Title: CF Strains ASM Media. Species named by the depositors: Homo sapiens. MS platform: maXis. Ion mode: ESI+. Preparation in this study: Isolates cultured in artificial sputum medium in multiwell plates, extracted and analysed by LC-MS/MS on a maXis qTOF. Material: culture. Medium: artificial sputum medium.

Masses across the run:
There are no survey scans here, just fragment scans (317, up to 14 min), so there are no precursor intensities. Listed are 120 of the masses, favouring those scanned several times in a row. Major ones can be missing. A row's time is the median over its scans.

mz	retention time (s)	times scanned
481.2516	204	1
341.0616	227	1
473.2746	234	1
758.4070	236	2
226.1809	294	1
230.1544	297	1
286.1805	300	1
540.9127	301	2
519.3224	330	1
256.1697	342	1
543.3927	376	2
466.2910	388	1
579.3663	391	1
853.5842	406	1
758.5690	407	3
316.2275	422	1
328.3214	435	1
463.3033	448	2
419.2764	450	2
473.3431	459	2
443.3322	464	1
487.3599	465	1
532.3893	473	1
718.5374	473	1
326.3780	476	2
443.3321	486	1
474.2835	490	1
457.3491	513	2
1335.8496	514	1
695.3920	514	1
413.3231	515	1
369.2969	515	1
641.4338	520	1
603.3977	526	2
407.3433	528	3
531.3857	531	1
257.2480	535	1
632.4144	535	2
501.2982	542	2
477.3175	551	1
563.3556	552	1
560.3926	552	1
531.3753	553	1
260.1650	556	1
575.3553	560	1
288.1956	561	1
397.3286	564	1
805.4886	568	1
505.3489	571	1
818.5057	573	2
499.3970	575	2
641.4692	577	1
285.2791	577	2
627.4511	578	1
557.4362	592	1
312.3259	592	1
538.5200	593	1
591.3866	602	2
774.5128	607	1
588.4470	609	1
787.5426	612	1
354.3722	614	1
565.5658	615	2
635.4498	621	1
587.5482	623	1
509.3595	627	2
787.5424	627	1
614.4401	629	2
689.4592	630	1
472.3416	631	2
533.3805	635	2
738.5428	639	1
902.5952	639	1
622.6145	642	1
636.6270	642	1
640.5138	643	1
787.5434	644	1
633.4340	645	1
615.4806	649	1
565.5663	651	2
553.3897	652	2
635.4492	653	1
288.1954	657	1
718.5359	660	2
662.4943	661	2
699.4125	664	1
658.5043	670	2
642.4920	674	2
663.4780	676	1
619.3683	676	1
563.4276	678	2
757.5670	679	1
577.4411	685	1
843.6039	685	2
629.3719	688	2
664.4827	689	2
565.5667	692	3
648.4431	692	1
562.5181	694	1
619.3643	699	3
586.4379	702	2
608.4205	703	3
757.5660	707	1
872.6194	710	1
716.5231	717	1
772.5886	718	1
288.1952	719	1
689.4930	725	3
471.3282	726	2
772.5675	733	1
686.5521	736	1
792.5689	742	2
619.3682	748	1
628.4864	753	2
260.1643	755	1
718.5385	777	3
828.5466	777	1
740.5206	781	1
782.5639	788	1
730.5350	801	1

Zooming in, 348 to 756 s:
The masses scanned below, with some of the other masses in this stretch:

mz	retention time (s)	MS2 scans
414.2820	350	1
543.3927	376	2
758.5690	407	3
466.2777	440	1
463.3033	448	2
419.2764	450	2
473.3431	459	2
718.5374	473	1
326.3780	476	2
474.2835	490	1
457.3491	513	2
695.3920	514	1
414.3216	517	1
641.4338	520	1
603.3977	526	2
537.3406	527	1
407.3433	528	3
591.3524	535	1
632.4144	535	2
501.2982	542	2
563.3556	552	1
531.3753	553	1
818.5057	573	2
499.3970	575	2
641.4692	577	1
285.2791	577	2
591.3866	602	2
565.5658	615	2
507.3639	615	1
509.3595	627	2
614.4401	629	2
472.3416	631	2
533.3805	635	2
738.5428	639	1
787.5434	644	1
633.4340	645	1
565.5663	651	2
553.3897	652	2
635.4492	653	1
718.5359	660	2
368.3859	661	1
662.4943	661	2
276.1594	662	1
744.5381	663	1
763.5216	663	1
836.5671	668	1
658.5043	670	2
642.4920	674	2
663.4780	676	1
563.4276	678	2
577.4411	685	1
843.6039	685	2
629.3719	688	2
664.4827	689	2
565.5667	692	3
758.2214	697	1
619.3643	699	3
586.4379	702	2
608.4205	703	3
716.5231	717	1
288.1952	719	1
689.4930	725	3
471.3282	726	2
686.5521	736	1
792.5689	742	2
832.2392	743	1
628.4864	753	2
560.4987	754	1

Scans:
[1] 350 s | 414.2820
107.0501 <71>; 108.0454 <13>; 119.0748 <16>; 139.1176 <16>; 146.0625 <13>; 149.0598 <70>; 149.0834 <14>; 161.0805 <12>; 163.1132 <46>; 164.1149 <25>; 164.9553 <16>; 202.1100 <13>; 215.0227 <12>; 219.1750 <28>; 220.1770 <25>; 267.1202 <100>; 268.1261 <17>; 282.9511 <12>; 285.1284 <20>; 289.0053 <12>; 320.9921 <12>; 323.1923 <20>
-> Small ions: 108.0454 C6H6NO+, 107.0501 C7H7O+.

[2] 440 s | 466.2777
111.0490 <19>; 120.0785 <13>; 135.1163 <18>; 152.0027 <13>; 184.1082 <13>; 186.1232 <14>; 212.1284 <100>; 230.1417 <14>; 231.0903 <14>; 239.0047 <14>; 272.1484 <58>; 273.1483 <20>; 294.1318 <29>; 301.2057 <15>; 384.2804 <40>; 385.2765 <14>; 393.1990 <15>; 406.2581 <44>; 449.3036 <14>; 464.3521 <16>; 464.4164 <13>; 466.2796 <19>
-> Neutral losses: C2H4O2 to 406.2581.

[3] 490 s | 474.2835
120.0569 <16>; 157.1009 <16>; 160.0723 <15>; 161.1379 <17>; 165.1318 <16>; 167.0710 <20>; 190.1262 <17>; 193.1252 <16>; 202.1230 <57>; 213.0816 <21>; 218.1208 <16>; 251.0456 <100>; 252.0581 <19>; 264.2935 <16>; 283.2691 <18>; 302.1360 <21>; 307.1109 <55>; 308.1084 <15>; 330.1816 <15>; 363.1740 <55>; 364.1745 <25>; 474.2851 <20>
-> Small ions: 157.1009 C12H13+.

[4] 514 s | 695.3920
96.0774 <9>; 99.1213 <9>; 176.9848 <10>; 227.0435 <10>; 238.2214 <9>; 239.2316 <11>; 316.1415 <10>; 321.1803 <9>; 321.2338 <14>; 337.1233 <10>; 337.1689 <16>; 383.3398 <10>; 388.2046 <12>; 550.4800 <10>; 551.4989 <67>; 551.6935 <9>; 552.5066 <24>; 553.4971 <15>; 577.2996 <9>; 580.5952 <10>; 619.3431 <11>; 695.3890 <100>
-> Best ion formula, uncertain: C39H60KO8+. This ion alone may not settle the call. Some main peaks are unassigned, so the spectrum may be mixed.

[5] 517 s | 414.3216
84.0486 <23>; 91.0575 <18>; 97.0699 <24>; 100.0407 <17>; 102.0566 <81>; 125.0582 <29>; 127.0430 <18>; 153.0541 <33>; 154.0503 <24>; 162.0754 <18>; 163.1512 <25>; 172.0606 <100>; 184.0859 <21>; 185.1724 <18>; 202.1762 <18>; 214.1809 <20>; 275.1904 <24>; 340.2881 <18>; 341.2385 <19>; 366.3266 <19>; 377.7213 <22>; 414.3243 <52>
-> Best ion formula, uncertain: C23H44NO5+.

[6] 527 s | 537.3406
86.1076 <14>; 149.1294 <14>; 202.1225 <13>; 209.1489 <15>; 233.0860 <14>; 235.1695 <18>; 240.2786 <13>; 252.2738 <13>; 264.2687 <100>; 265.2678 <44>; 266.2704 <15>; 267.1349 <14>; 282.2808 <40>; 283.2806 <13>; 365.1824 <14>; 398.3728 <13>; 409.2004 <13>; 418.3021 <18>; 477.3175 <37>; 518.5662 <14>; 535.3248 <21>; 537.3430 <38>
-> Neutral losses: C2H4O2 to 477.3175.

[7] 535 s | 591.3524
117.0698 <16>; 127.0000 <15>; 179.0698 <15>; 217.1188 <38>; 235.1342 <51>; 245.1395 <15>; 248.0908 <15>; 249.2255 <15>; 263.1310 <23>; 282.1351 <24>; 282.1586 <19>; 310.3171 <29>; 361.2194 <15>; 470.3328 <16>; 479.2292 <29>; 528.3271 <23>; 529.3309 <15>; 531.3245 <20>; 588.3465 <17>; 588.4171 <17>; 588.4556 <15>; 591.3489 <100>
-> Small ions: 117.0698 C9H9+.

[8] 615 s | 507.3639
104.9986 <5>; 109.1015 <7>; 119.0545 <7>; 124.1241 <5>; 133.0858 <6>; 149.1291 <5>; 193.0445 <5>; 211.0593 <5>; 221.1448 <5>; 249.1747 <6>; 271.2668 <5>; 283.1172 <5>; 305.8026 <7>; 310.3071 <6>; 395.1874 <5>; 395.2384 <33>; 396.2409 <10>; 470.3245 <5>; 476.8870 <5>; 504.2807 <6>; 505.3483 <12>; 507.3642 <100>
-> Small ions: 109.1015 C8H13+.

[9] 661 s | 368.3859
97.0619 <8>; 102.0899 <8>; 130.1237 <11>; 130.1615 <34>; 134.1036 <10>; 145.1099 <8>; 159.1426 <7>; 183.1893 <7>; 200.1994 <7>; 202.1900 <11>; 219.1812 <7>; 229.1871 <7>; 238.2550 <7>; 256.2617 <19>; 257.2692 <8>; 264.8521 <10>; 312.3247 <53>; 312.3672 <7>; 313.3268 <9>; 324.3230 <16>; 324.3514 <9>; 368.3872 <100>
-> Best ion formula, uncertain: C24H50NO+. A better scan would help confirm this.

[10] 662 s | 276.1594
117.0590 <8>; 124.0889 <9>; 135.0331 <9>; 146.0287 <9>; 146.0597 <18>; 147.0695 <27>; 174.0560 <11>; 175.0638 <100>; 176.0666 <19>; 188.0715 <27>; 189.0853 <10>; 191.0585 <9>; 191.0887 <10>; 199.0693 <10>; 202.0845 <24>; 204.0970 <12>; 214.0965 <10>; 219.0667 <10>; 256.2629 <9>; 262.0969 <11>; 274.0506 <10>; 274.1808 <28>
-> Ion C16H22NO3+, likely [M+H]+ of C16H21NO3; structure open.

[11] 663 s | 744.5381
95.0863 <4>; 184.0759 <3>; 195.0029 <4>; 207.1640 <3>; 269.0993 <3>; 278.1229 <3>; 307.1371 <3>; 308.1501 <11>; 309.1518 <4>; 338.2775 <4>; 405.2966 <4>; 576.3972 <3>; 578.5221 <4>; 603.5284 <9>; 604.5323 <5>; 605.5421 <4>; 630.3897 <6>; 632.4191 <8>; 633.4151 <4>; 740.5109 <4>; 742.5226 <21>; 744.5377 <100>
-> Small ions: 95.0863 C7H11+.

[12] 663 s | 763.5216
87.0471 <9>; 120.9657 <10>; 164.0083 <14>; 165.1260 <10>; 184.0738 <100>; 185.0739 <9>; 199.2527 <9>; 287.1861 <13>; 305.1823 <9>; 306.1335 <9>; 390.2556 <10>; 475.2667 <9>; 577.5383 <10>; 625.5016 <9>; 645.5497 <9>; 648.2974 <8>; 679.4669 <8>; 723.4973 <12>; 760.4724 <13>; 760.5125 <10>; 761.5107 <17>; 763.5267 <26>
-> A weak lead: PS 33:2, C39H72NO10P, [M+NH4]+. A better scan would help confirm this.
Peaks: 165.1260 C11H17O+ | 184.0738 C5H15NO4P+ | 723.4973 C36H72N2O10P+ loss of C3H4 | 763.5267 precursor

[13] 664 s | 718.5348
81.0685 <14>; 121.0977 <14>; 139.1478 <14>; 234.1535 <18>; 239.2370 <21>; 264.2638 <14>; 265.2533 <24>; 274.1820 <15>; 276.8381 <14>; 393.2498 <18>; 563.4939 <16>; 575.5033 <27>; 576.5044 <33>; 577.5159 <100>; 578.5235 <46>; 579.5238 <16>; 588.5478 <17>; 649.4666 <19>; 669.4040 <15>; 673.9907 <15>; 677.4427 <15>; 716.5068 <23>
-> Best ion formula, uncertain: C39H77NO8P+. Class: Glycerophospholipids.
Peaks: 139.1478 C10H19+ | 239.2370 C16H31O+ | 265.2533 C18H33O+ | 274.1820 C17H24NO2+ | 575.5033 C37H67O4+ | 577.5159 C37H69O4+ | 578.5235 C33H73NO4P+ | 588.5478 C35H75NO3P+

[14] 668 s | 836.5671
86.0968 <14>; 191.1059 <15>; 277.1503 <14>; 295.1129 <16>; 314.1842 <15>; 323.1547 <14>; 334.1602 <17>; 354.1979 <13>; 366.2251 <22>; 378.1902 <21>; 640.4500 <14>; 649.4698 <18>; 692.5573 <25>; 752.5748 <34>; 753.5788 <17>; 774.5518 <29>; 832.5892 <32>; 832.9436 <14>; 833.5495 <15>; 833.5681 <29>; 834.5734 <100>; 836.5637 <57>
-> Small ions: 86.0968 C5H12N+.

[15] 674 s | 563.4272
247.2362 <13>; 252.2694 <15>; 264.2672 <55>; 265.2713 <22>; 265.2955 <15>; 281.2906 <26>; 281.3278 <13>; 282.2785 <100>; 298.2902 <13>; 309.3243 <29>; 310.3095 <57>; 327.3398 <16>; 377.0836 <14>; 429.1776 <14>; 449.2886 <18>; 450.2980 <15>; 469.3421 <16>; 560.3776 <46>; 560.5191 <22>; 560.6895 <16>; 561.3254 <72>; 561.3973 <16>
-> A weak lead: HexCer 23:1;O2, C29H55NO8, [M+NH4]+.

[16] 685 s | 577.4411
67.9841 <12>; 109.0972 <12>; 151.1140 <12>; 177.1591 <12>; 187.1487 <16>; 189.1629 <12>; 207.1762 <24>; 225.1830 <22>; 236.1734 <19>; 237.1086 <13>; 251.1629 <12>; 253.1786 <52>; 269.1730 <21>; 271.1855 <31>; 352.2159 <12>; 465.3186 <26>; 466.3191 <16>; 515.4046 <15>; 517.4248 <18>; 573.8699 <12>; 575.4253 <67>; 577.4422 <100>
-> Best ion formula, uncertain: C35H61O6+. A better scan would help confirm this.

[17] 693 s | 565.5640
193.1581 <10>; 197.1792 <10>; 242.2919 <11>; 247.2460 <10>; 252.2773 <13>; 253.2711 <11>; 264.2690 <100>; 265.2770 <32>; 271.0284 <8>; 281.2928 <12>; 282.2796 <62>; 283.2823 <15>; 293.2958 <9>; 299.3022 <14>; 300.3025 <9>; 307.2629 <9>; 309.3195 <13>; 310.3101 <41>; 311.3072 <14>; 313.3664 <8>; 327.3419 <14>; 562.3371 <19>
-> Best ion formula, uncertain: C36H73N2O2+. A better scan would help confirm this.
Peaks: 193.1581 C13H21O+ | 264.2690 C18H34N+ | 281.2928 C18H37N2+ | 282.2796 C18H36NO+ | 293.2958 C19H37N2+ | 307.2629 C20H35O2+ | 310.3101 C20H40NO+ | 311.3072 C19H39N2O+

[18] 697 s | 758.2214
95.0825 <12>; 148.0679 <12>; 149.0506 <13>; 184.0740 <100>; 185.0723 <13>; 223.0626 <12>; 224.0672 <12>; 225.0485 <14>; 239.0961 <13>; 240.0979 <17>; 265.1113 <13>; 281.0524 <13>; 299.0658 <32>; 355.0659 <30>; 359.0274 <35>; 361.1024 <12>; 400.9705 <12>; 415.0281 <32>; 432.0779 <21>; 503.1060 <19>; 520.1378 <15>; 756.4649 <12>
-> Likely siloxane background ion. A better scan would help confirm this.

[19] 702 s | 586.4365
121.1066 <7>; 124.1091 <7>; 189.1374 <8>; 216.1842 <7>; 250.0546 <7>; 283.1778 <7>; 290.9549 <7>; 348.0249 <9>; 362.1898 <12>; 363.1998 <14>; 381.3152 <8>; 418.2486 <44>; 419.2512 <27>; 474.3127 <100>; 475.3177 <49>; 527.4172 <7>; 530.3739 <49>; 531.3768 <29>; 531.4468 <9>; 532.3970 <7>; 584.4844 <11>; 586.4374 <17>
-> Best ion formula, uncertain: C38H56N3O2+.
Peaks: 189.1374 C12H17N2+ | 381.3152 C27H41O+ | 418.2486 C26H32N3O2+ | 474.3127 C30H40N3O2+ | 530.3739 C34H48N3O2+ loss of C4H8 | 586.4374 precursor

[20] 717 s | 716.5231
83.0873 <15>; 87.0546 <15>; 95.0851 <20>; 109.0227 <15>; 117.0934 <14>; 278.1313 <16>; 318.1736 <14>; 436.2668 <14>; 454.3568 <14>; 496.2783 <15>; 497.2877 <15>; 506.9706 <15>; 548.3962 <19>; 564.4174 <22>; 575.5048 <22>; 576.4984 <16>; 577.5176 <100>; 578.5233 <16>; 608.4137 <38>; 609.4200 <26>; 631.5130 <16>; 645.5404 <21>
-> Likely the lipid PE 34:2 (C39H74NO8P, [M+H]+).

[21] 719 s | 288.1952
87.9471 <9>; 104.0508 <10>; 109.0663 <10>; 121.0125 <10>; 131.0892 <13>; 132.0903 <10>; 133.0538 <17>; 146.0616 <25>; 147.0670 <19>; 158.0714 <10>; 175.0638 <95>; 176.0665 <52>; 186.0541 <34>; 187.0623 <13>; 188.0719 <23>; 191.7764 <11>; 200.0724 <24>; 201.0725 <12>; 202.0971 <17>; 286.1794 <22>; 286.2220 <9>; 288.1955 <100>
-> Best ion formula, uncertain: C18H26NO2+.

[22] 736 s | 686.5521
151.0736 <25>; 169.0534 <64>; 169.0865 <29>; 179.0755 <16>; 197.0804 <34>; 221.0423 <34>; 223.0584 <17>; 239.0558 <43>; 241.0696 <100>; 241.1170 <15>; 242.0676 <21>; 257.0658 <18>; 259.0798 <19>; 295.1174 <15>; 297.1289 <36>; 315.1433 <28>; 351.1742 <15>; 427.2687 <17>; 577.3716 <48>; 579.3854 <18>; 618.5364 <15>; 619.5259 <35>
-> Best ion formula, uncertain: C39H76NO8+. A better scan would help confirm this.

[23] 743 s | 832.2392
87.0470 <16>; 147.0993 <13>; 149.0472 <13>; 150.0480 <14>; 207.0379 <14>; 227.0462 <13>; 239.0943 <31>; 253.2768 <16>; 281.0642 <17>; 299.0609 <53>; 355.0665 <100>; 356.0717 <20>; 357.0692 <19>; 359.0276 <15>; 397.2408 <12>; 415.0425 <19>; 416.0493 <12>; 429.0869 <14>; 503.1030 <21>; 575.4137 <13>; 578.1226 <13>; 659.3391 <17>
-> Likely siloxane background ion. A better scan would help confirm this.

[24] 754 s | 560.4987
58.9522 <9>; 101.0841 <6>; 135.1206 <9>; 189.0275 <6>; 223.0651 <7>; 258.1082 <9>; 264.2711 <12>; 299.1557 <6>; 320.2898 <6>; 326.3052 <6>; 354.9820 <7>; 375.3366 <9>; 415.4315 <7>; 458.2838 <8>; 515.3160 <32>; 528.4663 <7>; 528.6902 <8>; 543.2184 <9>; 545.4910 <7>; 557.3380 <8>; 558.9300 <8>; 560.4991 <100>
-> Ion formula C34H67NNaO3+; adduct and structure open. This ion alone may not settle the call.

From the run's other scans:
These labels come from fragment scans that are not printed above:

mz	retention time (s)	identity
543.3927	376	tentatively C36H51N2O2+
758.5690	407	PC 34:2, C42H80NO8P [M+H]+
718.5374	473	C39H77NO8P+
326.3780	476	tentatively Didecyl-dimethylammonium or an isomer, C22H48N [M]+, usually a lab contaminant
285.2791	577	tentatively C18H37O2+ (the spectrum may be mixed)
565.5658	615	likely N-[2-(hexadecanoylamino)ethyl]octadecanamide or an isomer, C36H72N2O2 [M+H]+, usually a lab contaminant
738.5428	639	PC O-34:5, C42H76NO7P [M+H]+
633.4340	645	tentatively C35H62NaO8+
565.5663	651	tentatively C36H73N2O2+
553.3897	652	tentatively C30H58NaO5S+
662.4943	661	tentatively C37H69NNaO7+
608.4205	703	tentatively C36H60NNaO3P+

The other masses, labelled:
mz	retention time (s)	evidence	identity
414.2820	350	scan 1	unknown
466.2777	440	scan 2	unknown
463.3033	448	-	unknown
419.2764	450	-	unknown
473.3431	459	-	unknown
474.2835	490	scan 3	unknown
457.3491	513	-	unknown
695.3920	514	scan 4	tentatively C39H60KO8+ (the spectrum may be mixed)
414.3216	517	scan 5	tentatively C23H44NO5+
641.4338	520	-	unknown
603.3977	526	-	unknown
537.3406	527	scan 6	unknown
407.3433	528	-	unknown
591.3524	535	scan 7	unknown
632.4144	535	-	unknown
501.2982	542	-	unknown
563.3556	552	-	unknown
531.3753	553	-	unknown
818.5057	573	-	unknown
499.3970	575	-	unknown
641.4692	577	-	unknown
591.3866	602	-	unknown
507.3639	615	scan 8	unknown
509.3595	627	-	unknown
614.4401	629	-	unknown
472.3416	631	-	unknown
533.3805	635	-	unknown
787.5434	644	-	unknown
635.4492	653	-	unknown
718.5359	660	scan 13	tentatively C39H77NO8P+
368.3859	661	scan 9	tentatively C24H50NO+
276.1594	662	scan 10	probably C16H21NO3 [M+H]+
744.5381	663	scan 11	unknown
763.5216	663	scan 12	tentatively PS 33:2, C39H72NO10P [M+NH4]+
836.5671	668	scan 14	unknown
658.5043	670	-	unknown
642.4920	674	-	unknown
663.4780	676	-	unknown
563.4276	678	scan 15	tentatively HexCer 23:1;O2, C29H55NO8 [M+NH4]+
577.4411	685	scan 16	tentatively C35H61O6+
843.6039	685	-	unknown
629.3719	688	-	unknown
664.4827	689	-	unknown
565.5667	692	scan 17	tentatively C36H73N2O2+
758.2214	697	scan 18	probably a siloxane background ion
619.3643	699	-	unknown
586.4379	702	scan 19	tentatively C38H56N3O2+
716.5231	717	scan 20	likely PE 34:2, C39H74NO8P [M+H]+
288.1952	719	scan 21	tentatively C18H26NO2+
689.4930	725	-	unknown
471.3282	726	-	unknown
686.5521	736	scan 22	tentatively C39H76NO8+
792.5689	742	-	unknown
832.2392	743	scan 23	probably a siloxane background ion
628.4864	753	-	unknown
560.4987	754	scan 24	probably C34H67NNaO3+